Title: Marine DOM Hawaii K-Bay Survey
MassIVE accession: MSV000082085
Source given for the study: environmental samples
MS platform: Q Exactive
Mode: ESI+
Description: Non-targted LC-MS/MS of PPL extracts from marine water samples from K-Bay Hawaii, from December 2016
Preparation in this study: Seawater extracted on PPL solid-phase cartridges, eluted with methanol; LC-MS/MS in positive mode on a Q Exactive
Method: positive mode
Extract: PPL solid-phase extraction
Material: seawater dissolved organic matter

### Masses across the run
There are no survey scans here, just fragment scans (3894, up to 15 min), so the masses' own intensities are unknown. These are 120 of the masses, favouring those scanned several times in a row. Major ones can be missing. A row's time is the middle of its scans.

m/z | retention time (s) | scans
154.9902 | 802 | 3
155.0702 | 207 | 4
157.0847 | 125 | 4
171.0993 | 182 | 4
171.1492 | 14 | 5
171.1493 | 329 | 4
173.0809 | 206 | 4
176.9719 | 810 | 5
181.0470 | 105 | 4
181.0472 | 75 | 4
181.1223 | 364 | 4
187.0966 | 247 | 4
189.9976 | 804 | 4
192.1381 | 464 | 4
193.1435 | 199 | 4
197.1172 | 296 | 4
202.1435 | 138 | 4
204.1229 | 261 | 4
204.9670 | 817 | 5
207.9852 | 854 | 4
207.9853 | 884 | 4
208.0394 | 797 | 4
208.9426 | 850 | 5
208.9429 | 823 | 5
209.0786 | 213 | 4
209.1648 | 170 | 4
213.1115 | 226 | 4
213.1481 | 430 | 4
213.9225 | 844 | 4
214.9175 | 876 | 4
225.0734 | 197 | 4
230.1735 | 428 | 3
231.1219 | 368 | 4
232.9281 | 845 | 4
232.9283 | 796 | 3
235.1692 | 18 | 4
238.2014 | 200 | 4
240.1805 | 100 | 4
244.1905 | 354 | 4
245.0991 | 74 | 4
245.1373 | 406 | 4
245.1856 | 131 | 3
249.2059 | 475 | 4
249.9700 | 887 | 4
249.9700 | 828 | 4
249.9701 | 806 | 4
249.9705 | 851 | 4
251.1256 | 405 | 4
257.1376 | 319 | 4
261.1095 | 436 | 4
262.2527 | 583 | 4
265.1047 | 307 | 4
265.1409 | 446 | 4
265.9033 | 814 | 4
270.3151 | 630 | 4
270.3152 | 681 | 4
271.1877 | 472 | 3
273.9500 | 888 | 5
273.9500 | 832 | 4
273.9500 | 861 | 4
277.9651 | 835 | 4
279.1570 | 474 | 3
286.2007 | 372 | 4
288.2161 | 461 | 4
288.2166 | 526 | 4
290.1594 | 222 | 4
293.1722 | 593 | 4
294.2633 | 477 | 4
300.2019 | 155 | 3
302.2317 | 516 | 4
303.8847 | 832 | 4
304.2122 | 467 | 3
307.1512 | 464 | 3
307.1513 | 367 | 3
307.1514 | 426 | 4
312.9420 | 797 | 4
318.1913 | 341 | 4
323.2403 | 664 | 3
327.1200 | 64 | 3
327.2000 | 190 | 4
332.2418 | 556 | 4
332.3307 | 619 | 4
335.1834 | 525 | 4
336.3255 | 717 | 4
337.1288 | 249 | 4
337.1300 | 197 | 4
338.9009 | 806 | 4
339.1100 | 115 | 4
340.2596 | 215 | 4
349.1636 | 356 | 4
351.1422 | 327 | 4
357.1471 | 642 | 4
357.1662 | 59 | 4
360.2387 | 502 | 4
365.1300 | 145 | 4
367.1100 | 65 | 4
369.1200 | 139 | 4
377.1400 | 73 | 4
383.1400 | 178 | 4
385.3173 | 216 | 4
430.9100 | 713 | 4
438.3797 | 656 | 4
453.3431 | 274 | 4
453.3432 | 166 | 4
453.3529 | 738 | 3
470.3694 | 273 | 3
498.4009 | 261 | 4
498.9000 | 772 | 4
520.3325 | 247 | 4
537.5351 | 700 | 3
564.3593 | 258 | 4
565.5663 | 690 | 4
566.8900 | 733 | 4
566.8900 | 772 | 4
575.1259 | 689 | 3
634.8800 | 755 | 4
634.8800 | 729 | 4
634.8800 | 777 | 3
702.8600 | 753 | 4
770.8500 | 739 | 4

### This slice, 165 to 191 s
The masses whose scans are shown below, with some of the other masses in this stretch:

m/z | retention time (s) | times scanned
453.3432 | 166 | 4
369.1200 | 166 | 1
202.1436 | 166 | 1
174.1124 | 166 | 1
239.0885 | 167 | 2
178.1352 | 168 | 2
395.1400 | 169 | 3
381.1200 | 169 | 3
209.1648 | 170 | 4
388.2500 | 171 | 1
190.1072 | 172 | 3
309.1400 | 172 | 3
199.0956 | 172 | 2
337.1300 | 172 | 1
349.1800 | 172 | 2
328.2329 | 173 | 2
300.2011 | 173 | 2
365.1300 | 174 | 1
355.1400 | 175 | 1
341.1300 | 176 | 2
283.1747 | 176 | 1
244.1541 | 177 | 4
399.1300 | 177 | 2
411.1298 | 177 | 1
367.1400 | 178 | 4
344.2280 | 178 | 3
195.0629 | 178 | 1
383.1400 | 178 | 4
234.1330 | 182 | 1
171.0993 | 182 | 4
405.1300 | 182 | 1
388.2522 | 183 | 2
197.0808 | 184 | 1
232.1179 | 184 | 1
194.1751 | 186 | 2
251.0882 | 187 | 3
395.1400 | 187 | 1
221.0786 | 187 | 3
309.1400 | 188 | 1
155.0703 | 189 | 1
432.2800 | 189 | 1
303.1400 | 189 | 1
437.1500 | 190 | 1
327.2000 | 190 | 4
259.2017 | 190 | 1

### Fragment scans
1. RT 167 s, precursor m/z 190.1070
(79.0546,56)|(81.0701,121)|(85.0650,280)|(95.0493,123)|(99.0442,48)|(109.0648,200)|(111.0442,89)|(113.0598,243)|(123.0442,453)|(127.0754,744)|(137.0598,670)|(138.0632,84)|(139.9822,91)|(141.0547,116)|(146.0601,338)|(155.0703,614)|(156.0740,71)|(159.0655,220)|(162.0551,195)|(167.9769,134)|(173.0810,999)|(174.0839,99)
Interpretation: The ion is C8H16NO4+.

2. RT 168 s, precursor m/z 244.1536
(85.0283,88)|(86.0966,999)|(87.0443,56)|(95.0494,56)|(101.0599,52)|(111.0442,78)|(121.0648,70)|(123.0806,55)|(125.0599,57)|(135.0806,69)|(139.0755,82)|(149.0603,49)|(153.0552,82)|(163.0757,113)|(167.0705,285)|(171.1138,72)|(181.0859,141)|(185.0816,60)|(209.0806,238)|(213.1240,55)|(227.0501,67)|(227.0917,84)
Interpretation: Assigned ions: 181.0859 C10H13O3+, 167.0705 C9H11O3+, 86.0966 C5H12N+. Tentative composition C12H22NO4+.

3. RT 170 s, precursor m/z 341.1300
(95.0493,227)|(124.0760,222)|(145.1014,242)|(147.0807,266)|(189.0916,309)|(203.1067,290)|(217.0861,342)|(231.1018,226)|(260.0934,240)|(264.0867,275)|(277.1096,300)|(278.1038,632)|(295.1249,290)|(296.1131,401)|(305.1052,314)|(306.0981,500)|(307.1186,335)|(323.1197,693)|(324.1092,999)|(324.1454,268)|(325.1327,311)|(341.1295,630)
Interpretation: Likely metal adduct ion.

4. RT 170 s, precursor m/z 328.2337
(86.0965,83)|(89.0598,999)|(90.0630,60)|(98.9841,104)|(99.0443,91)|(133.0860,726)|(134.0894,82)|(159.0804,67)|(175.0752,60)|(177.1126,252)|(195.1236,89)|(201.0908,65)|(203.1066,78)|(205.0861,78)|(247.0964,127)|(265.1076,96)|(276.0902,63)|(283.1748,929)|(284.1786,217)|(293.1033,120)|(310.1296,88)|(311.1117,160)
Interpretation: Assigned product ions: 283.1748 C12H27O7+, 89.0598 C4H9O2+. Likely formula C14H30O7 ([M+NH4]+, ion C14H34NO7+). Likely class: Organooxygen compounds.

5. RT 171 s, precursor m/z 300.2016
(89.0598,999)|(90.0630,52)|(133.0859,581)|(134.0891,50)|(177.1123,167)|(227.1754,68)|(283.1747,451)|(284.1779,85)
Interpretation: Fragments: 133.0859 C6H13O3+, 89.0598 C4H9O2+. Hexaethylene glycol, OCCOCCOCCOCCOCCOCCO; C12H26O7, [M+NH4]+. No standard was run.
Ranked candidates for C12H26O7 [M+NH4]+:
- Hexaethylene glycol, OCCOCCOCCOCCOCCOCCO: 0.94
- other: 0.06

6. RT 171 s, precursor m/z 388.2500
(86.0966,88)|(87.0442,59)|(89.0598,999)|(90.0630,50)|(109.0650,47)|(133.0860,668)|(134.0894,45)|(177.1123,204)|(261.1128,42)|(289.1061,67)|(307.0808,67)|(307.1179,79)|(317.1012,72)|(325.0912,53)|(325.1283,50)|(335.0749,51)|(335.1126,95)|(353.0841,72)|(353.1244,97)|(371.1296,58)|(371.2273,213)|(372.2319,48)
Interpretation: Candidate ion formulas, none certain: C20H38NO4S+, score 0.54. Assuming C20H38NO4S+: assigned ions: 371.2273 C20H35O4S+, 109.0650 C7H9O+, 87.0442 C4H7O2+, 86.0966 C5H12N+. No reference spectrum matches.

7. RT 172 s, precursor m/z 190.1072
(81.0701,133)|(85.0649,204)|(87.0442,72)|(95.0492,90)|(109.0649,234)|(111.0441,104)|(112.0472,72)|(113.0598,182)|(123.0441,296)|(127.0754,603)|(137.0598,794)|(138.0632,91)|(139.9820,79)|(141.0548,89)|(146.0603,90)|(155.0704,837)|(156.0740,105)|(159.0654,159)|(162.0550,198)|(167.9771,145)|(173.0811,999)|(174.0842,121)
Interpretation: Assigned ions: 173.0811 C8H13O4+, 155.0704 C8H11O3+. The ion is C8H16NO4+.

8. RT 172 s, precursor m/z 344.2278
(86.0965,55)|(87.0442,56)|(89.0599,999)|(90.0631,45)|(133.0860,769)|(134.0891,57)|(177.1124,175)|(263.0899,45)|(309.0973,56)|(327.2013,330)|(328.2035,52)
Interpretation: Assigned ions: 133.0860 C6H13O3+, 89.0599 C4H9O2+. heptaethylene glycol, OCCOCCOCCOCCOCCOCCOCCO; C14H30O8, [M+NH4]+. No standard was run.
Ranked candidates for C14H30O8 [M+NH4]+:
- heptaethylene glycol, OCCOCCOCCOCCOCCOCCOCCO: 0.94
- other: 0.06

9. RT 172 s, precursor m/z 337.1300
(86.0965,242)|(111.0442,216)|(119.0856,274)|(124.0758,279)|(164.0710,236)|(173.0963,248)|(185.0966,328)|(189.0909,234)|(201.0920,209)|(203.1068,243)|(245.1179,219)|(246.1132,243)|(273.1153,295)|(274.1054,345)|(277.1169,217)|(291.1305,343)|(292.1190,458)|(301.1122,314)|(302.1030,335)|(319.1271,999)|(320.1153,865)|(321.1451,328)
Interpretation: Likely metal adduct ion.

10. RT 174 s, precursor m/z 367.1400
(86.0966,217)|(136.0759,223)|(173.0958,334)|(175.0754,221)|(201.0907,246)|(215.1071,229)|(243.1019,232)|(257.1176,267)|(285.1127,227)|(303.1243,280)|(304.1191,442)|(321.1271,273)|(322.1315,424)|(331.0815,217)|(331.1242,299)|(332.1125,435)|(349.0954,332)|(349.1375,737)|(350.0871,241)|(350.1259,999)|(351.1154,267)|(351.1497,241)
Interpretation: Mass differences fit CH2O2 + H2O to 303.1243. Small ions: 86.0966 C5H12N+. Possible markers: 86.0966 (leucine or isoleucine immonium). No confident formula. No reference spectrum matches.

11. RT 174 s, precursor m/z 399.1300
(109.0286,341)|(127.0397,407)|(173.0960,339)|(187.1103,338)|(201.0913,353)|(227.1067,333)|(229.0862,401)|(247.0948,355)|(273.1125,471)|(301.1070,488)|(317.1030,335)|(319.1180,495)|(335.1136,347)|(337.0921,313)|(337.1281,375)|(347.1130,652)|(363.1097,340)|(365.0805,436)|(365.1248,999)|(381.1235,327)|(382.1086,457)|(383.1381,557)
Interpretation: Likely metal adduct ion.

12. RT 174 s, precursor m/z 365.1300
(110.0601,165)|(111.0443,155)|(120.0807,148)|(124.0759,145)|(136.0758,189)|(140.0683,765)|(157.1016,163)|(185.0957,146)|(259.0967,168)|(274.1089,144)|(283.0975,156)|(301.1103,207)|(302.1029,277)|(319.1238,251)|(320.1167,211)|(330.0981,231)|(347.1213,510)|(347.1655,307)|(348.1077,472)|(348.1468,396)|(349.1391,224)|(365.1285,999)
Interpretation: Likely metal adduct ion.

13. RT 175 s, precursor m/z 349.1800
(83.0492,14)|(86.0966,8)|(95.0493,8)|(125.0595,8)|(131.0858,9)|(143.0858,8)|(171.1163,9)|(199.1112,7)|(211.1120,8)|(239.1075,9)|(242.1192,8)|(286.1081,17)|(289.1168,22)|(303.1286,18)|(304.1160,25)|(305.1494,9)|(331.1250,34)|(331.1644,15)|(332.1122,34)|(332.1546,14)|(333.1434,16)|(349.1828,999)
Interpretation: Mass differences fit NH3 to 332.1546. Small ions: 171.1163 C13H15+, 143.0858 C11H11+, 131.0858 C10H11+, 86.0966 C5H12N+. Possible markers: 86.0966 (leucine or isoleucine immonium). No confident formula. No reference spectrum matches.

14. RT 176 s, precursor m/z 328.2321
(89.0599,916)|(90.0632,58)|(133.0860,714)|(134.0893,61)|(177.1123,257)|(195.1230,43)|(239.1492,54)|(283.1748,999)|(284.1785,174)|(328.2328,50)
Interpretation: Mass differences fit C2H7N to 283.1748. Peaks explained: 283.1748 C12H27O7+, 239.1492 C10H23O6+, 195.1230 C8H19O5+, 177.1123 C8H17O4+, 133.0860 C6H13O3+, 89.0599 C4H9O2+. [M+NH4]+ of C14H30O7; best candidate, uncertain: CCOCCOCCOCCOCCOCCOCCO.
Ranked candidates for C14H30O7 [M+NH4]+:
- CCOCCOCCOCCOCCOCCOCCO: 0.61
- other: 0.39

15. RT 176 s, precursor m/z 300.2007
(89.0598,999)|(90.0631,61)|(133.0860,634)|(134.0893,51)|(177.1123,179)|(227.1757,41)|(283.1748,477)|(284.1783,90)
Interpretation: Peaks explained: 133.0860 C6H13O3+, 89.0598 C4H9O2+. Hexaethylene glycol, OCCOCCOCCOCCOCCOCCO; C12H26O7, [M+NH4]+. No standard was run.
Ranked candidates for C12H26O7 [M+NH4]+:
- Hexaethylene glycol, OCCOCCOCCOCCOCCOCCO: 0.94
- other: 0.06

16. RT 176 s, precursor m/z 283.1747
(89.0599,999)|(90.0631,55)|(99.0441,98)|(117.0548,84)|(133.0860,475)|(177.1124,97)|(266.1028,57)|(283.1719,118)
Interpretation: Elutes with scan 5, and together they fit one molecule, C12H26O7, as [M+NH4]+ there and [M+H]+ here. Fragment formulas: 177.1124 C8H17O4+, 133.0860 C6H13O3+, 89.0599 C4H9O2+. Formula C12H26O7, ion [M+H]+. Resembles Hexaethylene glycol (OCCOCCOCCOCCOCCOCCO) but not peak for peak; possibly an isomer.

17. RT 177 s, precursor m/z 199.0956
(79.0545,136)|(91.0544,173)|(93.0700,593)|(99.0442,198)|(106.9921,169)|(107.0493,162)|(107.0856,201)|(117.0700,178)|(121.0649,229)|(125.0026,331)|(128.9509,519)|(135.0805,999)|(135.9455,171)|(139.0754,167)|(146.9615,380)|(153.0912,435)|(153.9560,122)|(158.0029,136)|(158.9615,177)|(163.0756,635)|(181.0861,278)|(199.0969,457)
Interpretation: Mass differences fit H2O to 181.0861, 2 H2O to 163.0756, CH2O2 to 153.0912, CH2O2 + H2O to 135.0805. Fragment formulas: 181.0861 C10H13O3+, 163.0756 C10H11O2+, 153.0912 C9H13O2+, 135.0805 C9H11O+, 121.0649 C8H9O+, 93.0700 C7H9+. Likely formula C10H14O4 ([M+H]+, ion C10H15O4+).

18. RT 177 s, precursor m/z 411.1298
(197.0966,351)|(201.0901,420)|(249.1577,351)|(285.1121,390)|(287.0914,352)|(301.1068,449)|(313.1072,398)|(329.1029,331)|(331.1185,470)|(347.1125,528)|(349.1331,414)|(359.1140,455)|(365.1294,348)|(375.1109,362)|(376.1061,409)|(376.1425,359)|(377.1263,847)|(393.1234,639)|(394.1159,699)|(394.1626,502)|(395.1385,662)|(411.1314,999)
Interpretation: Mass differences fit CH2O2 + H2O to 347.1125. No confident formula. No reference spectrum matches.

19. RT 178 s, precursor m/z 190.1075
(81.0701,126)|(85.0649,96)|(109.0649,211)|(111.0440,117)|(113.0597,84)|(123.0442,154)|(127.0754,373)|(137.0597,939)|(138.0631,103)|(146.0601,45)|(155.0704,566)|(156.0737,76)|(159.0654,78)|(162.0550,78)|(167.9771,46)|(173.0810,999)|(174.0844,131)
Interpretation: Assigned ions: 173.0810 C8H13O4+, 155.0704 C8H11O3+, 137.0597 C8H9O2+. The ion is C8H16NO4+.

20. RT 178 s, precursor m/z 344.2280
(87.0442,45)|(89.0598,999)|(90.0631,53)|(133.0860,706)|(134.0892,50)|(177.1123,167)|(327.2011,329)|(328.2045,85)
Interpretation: Assigned ions: 327.2011 C14H31O8+, 177.1123 C8H17O4+, 133.0860 C6H13O3+, 89.0598 C4H9O2+. heptaethylene glycol, OCCOCCOCCOCCOCCOCCOCCO; C14H30O8, [M+NH4]+. No standard was run.
Ranked candidates for C14H30O8 [M+NH4]+:
- heptaethylene glycol, OCCOCCOCCOCCOCCOCCOCCO: 0.95
- other: 0.05

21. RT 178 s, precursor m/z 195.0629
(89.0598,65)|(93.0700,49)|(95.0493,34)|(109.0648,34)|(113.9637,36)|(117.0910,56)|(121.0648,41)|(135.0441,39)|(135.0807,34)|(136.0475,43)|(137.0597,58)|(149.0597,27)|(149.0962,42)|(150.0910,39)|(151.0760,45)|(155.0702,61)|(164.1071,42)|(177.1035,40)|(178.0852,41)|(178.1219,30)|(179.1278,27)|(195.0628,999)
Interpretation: Fragments: 155.0702 C8H11O3+, 89.0598 C4H9O2+. Tentative composition C8H12NaO4+.

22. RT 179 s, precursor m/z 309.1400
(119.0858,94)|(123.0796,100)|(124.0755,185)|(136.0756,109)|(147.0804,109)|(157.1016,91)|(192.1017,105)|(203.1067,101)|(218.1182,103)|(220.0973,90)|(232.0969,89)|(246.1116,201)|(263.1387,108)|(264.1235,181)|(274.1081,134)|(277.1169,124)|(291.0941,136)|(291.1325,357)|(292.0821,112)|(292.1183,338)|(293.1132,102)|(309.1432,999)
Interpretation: Small ions: 157.1016 C12H13+, 119.0858 C9H11+. No confident formula. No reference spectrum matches.

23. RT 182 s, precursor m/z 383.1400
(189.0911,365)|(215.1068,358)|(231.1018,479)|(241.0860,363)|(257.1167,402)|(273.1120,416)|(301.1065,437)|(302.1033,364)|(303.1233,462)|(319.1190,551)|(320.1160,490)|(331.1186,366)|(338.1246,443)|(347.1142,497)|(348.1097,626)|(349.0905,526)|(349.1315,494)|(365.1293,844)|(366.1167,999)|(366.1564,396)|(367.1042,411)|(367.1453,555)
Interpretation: Likely metal adduct ion.

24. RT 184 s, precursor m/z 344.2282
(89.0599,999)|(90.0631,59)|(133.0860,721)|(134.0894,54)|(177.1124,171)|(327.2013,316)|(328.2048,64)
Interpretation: Peaks explained: 327.2013 C14H31O8+, 133.0860 C6H13O3+, 89.0599 C4H9O2+. heptaethylene glycol, OCCOCCOCCOCCOCCOCCOCCO; C14H30O8, [M+NH4]+. No standard was run.
Ranked candidates for C14H30O8 [M+NH4]+:
- heptaethylene glycol, OCCOCCOCCOCCOCCOCCOCCO: 0.96
- other: 0.04

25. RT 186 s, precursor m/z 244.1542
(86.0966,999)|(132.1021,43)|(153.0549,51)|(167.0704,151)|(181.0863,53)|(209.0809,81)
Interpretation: Peaks explained: 181.0863 C10H13O3+, 167.0704 C9H11O3+, 132.1021 C6H14NO2+, 86.0966 C5H12N+. Tentative composition C12H22NO4+.

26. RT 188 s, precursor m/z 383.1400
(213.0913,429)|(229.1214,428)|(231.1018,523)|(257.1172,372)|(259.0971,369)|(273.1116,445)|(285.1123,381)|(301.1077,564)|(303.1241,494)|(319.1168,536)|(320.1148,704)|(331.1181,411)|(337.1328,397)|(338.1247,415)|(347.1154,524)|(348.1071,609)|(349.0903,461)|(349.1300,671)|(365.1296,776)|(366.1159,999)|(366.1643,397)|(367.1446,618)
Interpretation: Likely metal adduct ion.

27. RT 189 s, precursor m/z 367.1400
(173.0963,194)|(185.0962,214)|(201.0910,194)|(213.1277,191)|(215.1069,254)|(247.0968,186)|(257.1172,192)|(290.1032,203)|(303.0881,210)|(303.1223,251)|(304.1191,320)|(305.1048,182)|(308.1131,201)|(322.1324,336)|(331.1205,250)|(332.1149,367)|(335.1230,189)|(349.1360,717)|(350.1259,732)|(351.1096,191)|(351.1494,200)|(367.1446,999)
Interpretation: Likely metal adduct ion.

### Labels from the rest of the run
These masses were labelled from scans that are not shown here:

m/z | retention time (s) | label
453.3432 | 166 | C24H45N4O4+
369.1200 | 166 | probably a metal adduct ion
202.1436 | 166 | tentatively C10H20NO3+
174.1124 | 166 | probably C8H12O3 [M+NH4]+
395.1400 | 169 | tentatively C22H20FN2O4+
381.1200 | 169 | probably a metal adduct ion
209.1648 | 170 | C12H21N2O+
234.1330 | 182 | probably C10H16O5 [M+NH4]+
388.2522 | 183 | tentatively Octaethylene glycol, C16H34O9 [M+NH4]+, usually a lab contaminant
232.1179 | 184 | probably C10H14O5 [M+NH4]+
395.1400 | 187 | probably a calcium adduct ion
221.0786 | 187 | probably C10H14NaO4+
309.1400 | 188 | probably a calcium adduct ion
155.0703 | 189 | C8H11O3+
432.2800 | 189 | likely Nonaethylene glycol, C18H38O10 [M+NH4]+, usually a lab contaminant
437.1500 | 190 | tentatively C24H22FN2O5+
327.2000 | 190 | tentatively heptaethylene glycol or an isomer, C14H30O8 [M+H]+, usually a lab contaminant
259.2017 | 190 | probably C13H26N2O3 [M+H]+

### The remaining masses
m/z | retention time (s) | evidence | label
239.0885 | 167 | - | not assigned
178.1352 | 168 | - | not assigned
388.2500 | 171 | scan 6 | not assigned
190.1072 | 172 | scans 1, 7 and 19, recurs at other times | C8H16NO4+ (perhaps background, or a peak's tail)
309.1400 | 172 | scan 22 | not assigned
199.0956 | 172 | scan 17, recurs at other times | probably C10H14O4 [M+H]+ (perhaps background, or a peak's tail)
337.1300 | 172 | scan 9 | probably a metal adduct ion
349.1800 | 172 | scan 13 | not assigned
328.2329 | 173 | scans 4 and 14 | tentatively CCOCCOCCOCCOCCOCCOCCO, C14H30O7 [M+NH4]+, usually a lab contaminant
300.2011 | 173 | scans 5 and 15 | Hexaethylene glycol, C12H26O7 [M+NH4]+, usually a lab contaminant
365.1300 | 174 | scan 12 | probably a metal adduct ion
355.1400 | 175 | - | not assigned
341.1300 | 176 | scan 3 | probably a metal adduct ion
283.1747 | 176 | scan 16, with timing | probably [M+H]+ of the molecule that gives 300.2011 (Hexaethylene glycol), usually a lab contaminant
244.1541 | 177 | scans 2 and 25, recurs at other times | tentatively C12H22NO4+ (perhaps background, or a peak's tail)
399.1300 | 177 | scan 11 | probably a metal adduct ion
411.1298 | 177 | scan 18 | not assigned
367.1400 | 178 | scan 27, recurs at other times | probably a metal adduct ion (perhaps background, or a peak's tail)
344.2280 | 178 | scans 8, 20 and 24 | heptaethylene glycol, C14H30O8 [M+NH4]+, usually a lab contaminant
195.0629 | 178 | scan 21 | tentatively C8H12NaO4+
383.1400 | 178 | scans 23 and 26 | probably a metal adduct ion
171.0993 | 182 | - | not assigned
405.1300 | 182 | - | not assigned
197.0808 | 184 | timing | probably [M+H-H2O]+ of the molecule that gives 232.1179 (C10H14O5)
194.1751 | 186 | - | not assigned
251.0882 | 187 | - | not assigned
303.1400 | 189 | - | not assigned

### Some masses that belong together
- At 173 s, 2 masses probably come from one molecule, Hexaethylene glycol (C12H26O7), usually a lab contaminant: 300.2011 [M+NH4]+ and 283.1747 [M+H]+.
- At 184 s, 2 masses probably come from one molecule, C10H14O5: 232.1179 [M+NH4]+ and 197.0808 [M+H-H2O]+.